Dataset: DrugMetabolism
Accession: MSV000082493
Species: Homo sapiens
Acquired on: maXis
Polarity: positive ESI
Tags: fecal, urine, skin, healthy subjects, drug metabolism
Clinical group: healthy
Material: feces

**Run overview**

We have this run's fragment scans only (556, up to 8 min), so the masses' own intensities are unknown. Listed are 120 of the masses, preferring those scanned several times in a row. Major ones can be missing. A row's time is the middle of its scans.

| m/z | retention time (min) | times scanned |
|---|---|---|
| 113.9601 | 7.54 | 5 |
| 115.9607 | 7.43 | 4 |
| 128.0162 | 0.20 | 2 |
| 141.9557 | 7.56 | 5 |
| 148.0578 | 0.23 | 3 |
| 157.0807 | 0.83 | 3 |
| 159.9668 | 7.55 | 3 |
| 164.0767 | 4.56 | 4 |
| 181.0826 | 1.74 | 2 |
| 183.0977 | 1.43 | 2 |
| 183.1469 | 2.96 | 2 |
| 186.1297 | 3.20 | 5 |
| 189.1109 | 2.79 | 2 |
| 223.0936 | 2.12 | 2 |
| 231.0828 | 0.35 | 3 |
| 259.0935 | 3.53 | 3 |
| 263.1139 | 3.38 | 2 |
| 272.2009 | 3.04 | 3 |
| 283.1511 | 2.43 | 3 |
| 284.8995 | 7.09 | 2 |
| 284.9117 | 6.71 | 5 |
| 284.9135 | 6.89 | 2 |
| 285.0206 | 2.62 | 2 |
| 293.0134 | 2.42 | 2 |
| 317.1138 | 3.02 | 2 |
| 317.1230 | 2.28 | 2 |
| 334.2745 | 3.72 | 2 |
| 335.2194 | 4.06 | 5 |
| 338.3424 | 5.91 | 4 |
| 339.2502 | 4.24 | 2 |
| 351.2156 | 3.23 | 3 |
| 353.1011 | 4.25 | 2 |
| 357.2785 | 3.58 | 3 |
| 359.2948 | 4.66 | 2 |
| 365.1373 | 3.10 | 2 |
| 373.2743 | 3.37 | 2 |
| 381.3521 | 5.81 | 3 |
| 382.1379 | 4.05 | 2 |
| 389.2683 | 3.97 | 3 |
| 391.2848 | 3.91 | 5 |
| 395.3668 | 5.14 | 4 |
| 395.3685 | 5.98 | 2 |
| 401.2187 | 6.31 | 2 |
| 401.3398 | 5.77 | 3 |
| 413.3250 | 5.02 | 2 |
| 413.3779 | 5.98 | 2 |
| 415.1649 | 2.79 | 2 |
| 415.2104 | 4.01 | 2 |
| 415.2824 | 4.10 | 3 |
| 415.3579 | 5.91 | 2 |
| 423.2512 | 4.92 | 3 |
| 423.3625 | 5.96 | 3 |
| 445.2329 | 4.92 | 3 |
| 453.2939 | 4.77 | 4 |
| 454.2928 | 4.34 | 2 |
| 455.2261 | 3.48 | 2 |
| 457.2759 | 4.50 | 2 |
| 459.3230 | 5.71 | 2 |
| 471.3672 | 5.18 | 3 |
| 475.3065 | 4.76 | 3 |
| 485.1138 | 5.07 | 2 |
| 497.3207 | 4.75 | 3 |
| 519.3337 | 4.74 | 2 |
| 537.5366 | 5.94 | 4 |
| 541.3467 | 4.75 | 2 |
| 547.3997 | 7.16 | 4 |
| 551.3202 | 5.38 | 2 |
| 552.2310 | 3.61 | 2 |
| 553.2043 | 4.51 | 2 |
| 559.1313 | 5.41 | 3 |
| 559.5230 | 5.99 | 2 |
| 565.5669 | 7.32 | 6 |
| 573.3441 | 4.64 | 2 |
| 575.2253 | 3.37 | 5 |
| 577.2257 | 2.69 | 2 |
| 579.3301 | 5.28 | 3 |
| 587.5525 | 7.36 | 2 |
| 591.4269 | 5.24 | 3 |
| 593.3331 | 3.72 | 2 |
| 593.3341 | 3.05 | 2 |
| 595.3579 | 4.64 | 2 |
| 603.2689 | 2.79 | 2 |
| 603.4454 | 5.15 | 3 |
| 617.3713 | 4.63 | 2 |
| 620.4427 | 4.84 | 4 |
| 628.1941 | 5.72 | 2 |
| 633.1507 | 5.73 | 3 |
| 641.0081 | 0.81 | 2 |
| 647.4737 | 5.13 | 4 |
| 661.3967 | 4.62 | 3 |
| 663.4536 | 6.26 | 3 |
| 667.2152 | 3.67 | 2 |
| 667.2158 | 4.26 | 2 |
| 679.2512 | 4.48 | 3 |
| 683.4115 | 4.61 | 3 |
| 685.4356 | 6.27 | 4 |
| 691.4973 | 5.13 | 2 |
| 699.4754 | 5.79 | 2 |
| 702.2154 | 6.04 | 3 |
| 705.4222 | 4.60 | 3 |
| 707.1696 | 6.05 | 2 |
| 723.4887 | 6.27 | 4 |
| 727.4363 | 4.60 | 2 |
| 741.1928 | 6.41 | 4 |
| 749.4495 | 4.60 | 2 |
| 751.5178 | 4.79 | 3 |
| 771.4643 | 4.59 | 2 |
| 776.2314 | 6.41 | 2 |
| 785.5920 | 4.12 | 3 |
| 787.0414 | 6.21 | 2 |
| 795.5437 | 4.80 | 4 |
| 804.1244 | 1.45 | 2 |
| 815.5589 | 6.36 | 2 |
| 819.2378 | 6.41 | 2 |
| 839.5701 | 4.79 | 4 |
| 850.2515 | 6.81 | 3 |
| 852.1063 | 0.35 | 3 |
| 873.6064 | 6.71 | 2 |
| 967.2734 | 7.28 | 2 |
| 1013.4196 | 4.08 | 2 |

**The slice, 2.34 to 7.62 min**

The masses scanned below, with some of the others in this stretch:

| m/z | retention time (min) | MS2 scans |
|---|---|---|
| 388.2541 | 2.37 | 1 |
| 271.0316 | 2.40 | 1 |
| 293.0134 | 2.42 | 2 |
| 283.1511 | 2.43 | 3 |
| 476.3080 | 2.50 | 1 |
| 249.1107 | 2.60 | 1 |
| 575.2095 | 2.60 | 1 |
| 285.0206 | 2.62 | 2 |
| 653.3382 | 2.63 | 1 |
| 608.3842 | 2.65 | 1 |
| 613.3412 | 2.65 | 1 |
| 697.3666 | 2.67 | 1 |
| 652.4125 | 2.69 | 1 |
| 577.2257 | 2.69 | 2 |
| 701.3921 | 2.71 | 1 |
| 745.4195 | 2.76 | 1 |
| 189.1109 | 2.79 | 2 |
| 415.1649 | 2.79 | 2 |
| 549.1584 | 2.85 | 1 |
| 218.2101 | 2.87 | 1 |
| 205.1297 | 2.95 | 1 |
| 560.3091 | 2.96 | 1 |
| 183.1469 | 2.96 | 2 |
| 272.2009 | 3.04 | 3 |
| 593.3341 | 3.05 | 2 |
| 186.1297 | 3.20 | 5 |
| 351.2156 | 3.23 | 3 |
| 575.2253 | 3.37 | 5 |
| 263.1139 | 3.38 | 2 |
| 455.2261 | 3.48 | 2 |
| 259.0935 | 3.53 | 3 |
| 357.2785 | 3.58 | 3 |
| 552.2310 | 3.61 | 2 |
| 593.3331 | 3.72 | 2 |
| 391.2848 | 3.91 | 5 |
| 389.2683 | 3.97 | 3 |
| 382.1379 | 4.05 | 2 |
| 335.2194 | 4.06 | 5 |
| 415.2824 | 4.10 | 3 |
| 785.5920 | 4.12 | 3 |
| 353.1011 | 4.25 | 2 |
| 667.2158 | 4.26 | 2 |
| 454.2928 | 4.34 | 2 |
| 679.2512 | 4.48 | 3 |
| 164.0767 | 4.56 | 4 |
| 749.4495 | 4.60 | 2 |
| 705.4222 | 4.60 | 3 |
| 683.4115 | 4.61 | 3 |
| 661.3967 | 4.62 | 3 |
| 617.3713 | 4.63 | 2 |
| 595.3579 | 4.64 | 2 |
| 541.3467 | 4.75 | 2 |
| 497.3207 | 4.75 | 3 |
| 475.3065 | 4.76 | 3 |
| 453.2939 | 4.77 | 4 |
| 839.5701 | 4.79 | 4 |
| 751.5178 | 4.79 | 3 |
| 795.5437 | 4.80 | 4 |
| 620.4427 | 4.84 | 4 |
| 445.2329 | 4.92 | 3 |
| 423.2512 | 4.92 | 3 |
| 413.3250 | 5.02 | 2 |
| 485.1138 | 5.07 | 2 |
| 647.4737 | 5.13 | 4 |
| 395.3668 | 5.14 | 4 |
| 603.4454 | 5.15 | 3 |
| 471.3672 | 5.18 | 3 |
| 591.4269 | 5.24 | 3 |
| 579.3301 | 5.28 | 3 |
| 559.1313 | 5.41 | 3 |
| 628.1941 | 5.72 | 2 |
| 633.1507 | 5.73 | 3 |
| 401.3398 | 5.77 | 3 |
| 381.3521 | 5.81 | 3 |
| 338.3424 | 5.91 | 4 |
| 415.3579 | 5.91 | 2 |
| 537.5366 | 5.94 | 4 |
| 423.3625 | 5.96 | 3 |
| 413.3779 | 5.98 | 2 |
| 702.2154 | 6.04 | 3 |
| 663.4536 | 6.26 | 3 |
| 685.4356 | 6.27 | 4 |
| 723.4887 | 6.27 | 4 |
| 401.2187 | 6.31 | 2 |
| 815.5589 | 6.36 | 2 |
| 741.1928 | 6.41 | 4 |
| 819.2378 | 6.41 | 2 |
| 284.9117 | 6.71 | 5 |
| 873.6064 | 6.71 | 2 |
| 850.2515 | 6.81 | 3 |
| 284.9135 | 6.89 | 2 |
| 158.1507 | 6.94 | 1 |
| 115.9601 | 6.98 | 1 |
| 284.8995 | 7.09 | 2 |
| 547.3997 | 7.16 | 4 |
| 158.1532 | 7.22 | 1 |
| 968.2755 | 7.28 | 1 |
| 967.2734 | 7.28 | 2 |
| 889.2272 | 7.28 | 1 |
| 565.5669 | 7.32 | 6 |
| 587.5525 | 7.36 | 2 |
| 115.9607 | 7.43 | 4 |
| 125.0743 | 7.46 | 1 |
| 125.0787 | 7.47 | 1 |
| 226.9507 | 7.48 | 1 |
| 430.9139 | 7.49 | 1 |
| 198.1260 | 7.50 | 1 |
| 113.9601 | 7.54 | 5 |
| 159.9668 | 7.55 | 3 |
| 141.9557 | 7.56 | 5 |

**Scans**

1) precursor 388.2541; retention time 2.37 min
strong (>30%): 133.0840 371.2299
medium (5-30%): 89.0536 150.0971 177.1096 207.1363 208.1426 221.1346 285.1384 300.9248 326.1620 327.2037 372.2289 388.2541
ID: Tentative composition C16H38NO9+. This ion alone may not settle the call.

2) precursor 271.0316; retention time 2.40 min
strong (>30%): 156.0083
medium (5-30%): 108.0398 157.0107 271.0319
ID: Best structure, with high confidence: sulfamethizole, Cc1nnc(NS(=O)(=O)c2ccc(N)cc2)s1 (C9H10N4O2S2, [M+H]+). Likely class: Benzene and substituted derivatives.
Structure candidates for C9H10N4O2S2 [M+H]+, most likely first: sulfamethizole, Cc1nnc(NS(=O)(=O)c2ccc(N)cc2)s1: 91%; none of these: 9%

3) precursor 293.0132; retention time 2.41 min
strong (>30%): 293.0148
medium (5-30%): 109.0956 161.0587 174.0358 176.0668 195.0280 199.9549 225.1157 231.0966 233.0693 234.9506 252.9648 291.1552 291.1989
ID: Appears at about the same time as scan 2, and together they fit one molecule, C9H10N4O2S2, as [M+H]+ there and [M+Na]+ here. That would make the ion C9H10N4NaO2S2+.

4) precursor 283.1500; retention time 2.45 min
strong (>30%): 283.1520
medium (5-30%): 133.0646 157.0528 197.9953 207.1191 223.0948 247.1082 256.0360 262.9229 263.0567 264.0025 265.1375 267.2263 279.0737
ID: Tentative composition C13H24NaO5+. A better scan would help confirm this.

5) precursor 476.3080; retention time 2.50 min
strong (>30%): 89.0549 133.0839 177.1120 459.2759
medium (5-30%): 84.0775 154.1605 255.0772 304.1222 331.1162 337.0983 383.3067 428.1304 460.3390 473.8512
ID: Tentatively decaethylene glycol, OCCOCCOCCOCCOCCOCCOCCOCCOCCOCCO (C20H42O11, [M+NH4]+).

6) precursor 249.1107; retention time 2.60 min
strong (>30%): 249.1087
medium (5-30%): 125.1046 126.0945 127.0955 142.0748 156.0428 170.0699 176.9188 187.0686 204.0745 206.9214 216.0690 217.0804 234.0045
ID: Composition C14H17O4+; not identified further. A better scan would help confirm this.

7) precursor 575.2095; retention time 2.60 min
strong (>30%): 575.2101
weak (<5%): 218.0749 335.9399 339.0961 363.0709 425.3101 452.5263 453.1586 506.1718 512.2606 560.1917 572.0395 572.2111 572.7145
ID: Tentative composition C27H36NaO12+. A better scan would help confirm this.

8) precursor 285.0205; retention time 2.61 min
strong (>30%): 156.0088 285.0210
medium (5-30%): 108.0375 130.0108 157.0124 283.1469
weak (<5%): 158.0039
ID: Tentatively Sulfachloropyridazine, Nc1ccc(S(=O)(=O)Nc2ccc(Cl)nn2)cc1 (C10H9ClN4O2S, [M+H]+).
Structure candidates for C10H9ClN4O2S [M+H]+, most likely first: Sulfachloropyridazine, Nc1ccc(S(=O)(=O)Nc2ccc(Cl)nn2)cc1: 63%; none of these: 37%

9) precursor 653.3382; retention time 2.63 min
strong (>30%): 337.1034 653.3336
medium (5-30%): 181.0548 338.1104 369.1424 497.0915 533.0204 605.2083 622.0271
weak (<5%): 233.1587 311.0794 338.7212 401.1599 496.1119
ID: Likely formula C28H54O15 ([M+Na]+, ion C28H54NaO15+). This ion alone may not settle the call.
Peak formulas, by exact mass: m/z 401.1599 C15H29O12+; m/z 653.3336 C28H54NaO15+ (precursor)

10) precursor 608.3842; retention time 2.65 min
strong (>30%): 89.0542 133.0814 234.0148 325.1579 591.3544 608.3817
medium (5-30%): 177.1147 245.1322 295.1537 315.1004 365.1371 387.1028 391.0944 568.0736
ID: Composition C26H58NO14+; not identified further. A better scan would help confirm this. Much of the strong signal is not assigned to this ion.

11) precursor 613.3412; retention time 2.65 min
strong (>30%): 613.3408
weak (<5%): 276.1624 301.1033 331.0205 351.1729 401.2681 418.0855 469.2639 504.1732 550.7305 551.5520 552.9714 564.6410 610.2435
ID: Tentative composition C26H54NaO14+. This ion alone may not settle the call.

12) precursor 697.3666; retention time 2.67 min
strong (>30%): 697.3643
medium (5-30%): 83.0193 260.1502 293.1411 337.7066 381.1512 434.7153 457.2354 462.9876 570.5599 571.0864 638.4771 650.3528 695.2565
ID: Tentative composition C30H58NaO16+. This ion alone may not settle the call.

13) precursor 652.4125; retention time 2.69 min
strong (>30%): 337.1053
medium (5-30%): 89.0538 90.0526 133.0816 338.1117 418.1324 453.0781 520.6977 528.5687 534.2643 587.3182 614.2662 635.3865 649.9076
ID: Tentative composition C28H62NO15+. A better scan would help confirm this.

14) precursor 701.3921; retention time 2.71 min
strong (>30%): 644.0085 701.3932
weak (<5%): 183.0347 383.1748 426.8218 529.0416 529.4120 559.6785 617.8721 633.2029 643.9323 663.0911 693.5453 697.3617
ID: Composition C30H62NaO16+; not identified further. This ion alone may not settle the call.

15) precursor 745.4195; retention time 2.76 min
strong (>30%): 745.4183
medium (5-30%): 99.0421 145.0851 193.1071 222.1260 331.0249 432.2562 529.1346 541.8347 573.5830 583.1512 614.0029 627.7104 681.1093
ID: Composition C32H66NaO17+; not identified further. This ion alone may not settle the call.

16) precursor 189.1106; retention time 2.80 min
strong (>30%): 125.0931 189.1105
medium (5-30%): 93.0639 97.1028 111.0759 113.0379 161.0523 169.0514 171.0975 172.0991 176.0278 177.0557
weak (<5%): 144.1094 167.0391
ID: Composition C9H17O4+; not identified further. A better scan would help confirm this.

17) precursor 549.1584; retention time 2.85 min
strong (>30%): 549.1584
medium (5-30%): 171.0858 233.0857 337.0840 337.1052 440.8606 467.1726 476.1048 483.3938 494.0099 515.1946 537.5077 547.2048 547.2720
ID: Tentative composition C24H30NaO13+. This ion alone may not settle the call.

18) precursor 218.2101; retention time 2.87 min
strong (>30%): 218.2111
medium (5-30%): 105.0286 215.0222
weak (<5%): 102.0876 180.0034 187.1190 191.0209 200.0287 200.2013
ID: Composition C12H28NO2+; not identified further. A better scan would help confirm this.

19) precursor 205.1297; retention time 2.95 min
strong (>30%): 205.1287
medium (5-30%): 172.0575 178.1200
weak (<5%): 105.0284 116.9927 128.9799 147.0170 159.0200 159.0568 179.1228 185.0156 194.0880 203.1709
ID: Composition C10H18N2NaO+; not identified further. A better scan would help confirm this.

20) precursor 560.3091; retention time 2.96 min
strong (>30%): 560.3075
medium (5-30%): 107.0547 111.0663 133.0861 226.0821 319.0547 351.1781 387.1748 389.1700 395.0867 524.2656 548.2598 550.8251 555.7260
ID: Tentative composition C27H46NO11+. A better scan would help confirm this.

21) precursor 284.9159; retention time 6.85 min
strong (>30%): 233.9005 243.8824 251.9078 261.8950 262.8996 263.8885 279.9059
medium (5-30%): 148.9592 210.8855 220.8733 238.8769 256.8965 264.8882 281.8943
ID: Reads as inorganic or metal-containing ion.

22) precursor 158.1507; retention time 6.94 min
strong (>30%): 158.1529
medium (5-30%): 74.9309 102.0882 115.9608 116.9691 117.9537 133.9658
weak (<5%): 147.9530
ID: Reads as inorganic or metal-containing ion. A better scan would help confirm this.

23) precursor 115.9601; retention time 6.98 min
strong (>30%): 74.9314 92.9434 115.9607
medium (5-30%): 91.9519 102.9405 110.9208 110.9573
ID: Reads as inorganic or metal-containing ion.

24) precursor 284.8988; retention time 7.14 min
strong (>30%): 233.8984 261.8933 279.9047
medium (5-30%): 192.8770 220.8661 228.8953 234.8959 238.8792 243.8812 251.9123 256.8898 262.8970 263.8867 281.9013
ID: Reads as inorganic or metal-containing ion.

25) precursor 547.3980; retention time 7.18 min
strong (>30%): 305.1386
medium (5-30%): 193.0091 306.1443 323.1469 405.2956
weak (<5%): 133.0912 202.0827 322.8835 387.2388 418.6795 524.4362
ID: Likely formula C33H54O6 ([M+H]+, ion C33H55O6+). Likely class: Benzene and substituted derivatives.
Peak formulas, by exact mass: m/z 305.1386 C17H21O5+; m/z 323.1469 C17H23O6+; m/z 405.2956 C25H41O4+

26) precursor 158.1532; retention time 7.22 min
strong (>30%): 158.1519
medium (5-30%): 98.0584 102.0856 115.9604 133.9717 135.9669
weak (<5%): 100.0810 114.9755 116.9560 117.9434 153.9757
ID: Tentative composition C9H20NO+. A better scan would help confirm this.

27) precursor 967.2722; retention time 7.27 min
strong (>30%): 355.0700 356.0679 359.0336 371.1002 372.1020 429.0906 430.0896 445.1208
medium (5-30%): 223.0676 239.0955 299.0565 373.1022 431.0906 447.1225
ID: Reads as siloxane background ion.

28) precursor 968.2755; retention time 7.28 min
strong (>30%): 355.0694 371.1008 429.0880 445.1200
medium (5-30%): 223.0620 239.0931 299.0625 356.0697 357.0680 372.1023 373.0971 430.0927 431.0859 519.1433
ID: Reads as siloxane background ion.

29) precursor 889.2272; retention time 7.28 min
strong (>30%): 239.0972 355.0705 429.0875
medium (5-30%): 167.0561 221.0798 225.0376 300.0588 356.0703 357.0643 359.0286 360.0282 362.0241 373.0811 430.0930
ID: Reads as siloxane background ion.

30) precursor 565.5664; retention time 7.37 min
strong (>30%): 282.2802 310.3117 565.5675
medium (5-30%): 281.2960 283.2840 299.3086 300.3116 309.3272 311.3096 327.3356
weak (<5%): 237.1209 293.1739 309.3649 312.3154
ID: Likely N-[2-(hexadecanoylamino)ethyl]octadecanamide, CCCCCCCCCCCCCCCCCC(=O)NCCNC(=O)CCCCCCCCCCCCCCC or a close isomer (C36H72N2O2, [M+H]+).
Peak formulas, by exact mass: m/z 281.2960 C18H37N2+; m/z 282.2802 C18H36NO+; m/z 309.3272 C20H41N2+; m/z 310.3117 C20H40NO+; m/z 327.3356 C20H43N2O+; m/z 565.5675 C36H73N2O2+ (precursor)

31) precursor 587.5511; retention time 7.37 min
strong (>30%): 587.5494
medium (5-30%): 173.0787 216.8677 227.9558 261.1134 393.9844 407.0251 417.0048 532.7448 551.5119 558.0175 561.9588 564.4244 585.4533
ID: Comes out with scan 30, and the two masses fit one molecule, C36H72N2O2, as [M+H]+ there and [M+Na]+ here. That would make the ion C36H72N2NaO2+.

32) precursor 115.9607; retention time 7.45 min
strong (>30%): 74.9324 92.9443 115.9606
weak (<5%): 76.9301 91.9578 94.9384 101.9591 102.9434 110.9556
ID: Reads as inorganic or metal-containing ion.

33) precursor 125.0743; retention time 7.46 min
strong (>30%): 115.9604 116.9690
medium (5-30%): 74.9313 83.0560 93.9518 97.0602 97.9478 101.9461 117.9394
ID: Reads as inorganic or metal-containing ion.

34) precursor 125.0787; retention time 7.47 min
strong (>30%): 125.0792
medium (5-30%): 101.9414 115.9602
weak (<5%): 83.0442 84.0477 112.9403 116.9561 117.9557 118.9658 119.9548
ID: Reads as inorganic or metal-containing ion. A better scan would help confirm this.

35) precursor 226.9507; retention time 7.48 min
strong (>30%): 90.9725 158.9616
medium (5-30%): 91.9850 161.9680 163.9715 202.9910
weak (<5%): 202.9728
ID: Reads as salt cluster ion. A better scan would help confirm this.

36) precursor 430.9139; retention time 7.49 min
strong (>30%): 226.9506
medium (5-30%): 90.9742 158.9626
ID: Reads as salt cluster ion.

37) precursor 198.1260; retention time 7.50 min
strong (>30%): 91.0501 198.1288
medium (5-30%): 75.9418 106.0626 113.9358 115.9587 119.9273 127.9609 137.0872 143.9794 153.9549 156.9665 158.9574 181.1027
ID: Composition C14H16N+; not identified further. A better scan would help confirm this.

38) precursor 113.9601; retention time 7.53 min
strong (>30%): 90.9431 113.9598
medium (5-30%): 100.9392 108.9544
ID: Reads as inorganic or metal-containing ion.

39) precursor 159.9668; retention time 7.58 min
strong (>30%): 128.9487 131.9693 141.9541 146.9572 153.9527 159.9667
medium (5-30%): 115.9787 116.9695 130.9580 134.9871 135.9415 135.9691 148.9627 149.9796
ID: Reads as inorganic or metal-containing ion. A better scan would help confirm this.

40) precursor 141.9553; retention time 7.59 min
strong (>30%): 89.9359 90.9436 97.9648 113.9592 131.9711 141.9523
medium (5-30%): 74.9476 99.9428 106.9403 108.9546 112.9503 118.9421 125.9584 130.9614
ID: Reads as inorganic or metal-containing ion.

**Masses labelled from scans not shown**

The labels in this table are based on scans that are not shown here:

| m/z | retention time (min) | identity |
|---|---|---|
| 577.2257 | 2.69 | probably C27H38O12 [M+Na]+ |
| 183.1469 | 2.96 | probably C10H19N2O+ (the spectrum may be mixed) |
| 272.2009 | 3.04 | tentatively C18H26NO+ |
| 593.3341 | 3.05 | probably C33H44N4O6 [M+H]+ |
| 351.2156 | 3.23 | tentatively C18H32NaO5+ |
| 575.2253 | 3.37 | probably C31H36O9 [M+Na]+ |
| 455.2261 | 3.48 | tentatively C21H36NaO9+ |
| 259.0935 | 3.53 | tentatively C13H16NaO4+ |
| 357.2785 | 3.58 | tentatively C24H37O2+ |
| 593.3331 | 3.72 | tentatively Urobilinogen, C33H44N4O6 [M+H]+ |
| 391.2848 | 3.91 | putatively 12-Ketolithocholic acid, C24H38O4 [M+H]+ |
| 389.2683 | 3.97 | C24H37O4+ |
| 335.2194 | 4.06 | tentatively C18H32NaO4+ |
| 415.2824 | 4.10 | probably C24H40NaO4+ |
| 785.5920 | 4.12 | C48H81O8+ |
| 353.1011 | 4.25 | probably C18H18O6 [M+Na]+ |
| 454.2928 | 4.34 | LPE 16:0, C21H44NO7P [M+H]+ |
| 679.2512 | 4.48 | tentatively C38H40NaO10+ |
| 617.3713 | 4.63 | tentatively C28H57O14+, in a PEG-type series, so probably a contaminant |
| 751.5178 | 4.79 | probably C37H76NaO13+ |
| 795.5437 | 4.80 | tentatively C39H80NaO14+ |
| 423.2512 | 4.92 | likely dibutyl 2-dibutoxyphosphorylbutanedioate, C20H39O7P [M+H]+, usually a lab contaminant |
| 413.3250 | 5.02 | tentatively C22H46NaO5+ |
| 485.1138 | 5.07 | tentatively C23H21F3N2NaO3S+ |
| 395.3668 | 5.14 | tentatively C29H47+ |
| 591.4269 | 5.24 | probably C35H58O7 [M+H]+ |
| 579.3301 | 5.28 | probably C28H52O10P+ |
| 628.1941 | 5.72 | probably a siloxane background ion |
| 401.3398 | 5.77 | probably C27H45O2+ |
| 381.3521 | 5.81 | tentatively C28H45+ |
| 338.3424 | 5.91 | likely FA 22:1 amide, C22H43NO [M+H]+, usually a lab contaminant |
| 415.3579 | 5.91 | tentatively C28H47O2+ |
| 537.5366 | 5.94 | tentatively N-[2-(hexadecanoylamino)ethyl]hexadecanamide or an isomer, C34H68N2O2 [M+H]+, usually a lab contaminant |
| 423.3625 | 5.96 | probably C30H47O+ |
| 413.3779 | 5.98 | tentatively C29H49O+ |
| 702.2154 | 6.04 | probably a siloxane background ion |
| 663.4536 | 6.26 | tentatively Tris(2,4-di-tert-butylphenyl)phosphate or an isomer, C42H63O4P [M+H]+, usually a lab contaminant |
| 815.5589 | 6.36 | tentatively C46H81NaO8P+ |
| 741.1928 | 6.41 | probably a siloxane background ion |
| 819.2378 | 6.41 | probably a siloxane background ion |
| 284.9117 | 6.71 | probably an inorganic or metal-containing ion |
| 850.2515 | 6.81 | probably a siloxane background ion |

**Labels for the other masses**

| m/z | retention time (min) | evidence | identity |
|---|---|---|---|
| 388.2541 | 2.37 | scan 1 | tentatively C16H38NO9+ |
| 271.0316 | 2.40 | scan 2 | sulfamethizole, C9H10N4O2S2 [M+H]+, often an added standard |
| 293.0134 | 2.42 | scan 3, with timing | probably [M+Na]+ of the molecule that gives 271.0316 (sulfamethizole), often an added standard |
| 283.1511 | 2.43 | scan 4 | tentatively C13H24NaO5+ |
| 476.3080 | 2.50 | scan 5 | tentatively decaethylene glycol, C20H42O11 [M+NH4]+, usually a lab contaminant |
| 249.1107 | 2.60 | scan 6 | probably C14H17O4+ |
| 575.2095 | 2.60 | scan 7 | tentatively C27H36NaO12+ |
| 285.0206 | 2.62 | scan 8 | tentatively Sulfachloropyridazine, C10H9ClN4O2S [M+H]+, often an added standard |
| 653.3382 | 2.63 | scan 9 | probably C28H54O15 [M+Na]+ |
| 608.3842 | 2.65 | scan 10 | probably C26H58NO14+ (the spectrum may be mixed) |
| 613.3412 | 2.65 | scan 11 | tentatively C26H54NaO14+ |
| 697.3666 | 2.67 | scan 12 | tentatively C30H58NaO16+ |
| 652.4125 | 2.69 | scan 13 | tentatively C28H62NO15+ |
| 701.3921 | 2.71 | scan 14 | probably C30H62NaO16+ |
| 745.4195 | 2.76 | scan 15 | probably C32H66NaO17+ |
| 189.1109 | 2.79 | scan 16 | probably C9H17O4+ |
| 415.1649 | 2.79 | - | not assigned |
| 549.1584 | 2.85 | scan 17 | tentatively C24H30NaO13+ |
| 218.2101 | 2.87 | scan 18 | probably C12H28NO2+ |
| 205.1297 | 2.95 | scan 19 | probably C10H18N2NaO+ |
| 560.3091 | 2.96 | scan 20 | tentatively C27H46NO11+ |
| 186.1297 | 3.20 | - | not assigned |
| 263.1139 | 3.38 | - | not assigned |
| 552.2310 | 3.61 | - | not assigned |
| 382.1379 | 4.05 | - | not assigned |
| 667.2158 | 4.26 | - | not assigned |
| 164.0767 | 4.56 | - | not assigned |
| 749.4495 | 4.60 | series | likely an ethoxylated polymer, in a series 44.026 Da apart in neutral mass |
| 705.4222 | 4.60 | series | likely an ethoxylated polymer, in a series 44.026 Da apart in neutral mass |
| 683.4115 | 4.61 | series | likely an ethoxylated polymer, in a series 44.026 Da apart in neutral mass |
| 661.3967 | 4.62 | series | likely an ethoxylated polymer, in a series 44.026 Da apart in neutral mass |
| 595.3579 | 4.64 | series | likely an ethoxylated polymer, in a series 44.026 Da apart in neutral mass |
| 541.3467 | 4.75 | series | likely an ethoxylated polymer, in a series 44.026 Da apart in neutral mass |
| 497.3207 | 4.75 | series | likely an ethoxylated polymer, in a series 44.026 Da apart in neutral mass |
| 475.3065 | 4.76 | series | likely an ethoxylated polymer, in a series 44.026 Da apart in neutral mass |
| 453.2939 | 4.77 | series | likely an ethoxylated polymer, in a series 44.026 Da apart in neutral mass |
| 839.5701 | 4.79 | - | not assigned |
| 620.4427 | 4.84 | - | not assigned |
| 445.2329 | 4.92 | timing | probably [M+Na]+ of the molecule that gives 423.2512 (likely dibutyl 2-dibutoxyphosphorylbutanedioate), usually a lab contaminant |
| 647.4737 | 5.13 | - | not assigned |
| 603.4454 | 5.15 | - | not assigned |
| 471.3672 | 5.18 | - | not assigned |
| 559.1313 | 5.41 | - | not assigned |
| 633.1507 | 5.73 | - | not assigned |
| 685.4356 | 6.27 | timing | probably [M+Na]+ of the molecule that gives 663.4536 (tentatively Tris(2,4-di-tert-butylphenyl)phosphate or an isomer), usually a lab contaminant |
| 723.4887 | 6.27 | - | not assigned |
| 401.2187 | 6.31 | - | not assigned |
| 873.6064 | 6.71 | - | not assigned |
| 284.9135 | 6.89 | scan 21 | probably an inorganic or metal-containing ion |
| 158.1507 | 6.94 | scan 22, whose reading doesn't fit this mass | not assigned |
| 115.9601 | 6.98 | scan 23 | probably an inorganic or metal-containing ion |
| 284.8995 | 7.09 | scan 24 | probably an inorganic or metal-containing ion |
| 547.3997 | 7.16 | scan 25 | probably C33H54O6 [M+H]+ |
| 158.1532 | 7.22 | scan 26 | tentatively C9H20NO+ |
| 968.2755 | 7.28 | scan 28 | probably a siloxane background ion |
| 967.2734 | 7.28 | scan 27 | probably a siloxane background ion |
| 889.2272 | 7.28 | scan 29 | probably a siloxane background ion |
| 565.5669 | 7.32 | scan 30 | likely N-[2-(hexadecanoylamino)ethyl]octadecanamide or an isomer, C36H72N2O2 [M+H]+, usually a lab contaminant |
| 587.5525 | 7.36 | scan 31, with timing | probably [M+Na]+ of the molecule that gives 565.5669 (likely N-[2-(hexadecanoylamino)ethyl]octadecanamide or an isomer), usually a lab contaminant |
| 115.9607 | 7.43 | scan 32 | probably an inorganic or metal-containing ion |
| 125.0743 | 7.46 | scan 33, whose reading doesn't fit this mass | not assigned |
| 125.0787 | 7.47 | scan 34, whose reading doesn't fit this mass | not assigned |
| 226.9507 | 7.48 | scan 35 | probably a salt cluster ion |
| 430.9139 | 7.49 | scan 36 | probably a salt cluster ion |
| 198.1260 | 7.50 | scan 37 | probably C14H16N+ |
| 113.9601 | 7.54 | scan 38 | probably an inorganic or metal-containing ion |
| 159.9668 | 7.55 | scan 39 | probably an inorganic or metal-containing ion |
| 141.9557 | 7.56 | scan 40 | probably an inorganic or metal-containing ion |

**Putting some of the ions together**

- At 2.40 min, 2 masses probably come from one molecule, sulfamethizole (C9H10N4O2S2), often an added standard: 271.0316 [M+H]+ and 293.0134 [M+Na]+.
- At 4.92 min, 2 masses probably come from one molecule, likely dibutyl 2-dibutoxyphosphorylbutanedioate (C20H39O7P), usually a lab contaminant: 423.2512 [M+H]+ and 445.2329 [M+Na]+.
- At 6.26 min, 2 masses probably come from one molecule, tentatively Tris(2,4-di-tert-butylphenyl)phosphate or an isomer (C42H63O4P), usually a lab contaminant: 663.4536 [M+H]+ and 685.4356 [M+Na]+.
- At 7.32 min, 2 masses probably come from one molecule, likely N-[2-(hexadecanoylamino)ethyl]octadecanamide or an isomer (C36H72N2O2), usually a lab contaminant: 565.5669 [M+H]+ and 587.5525 [M+Na]+.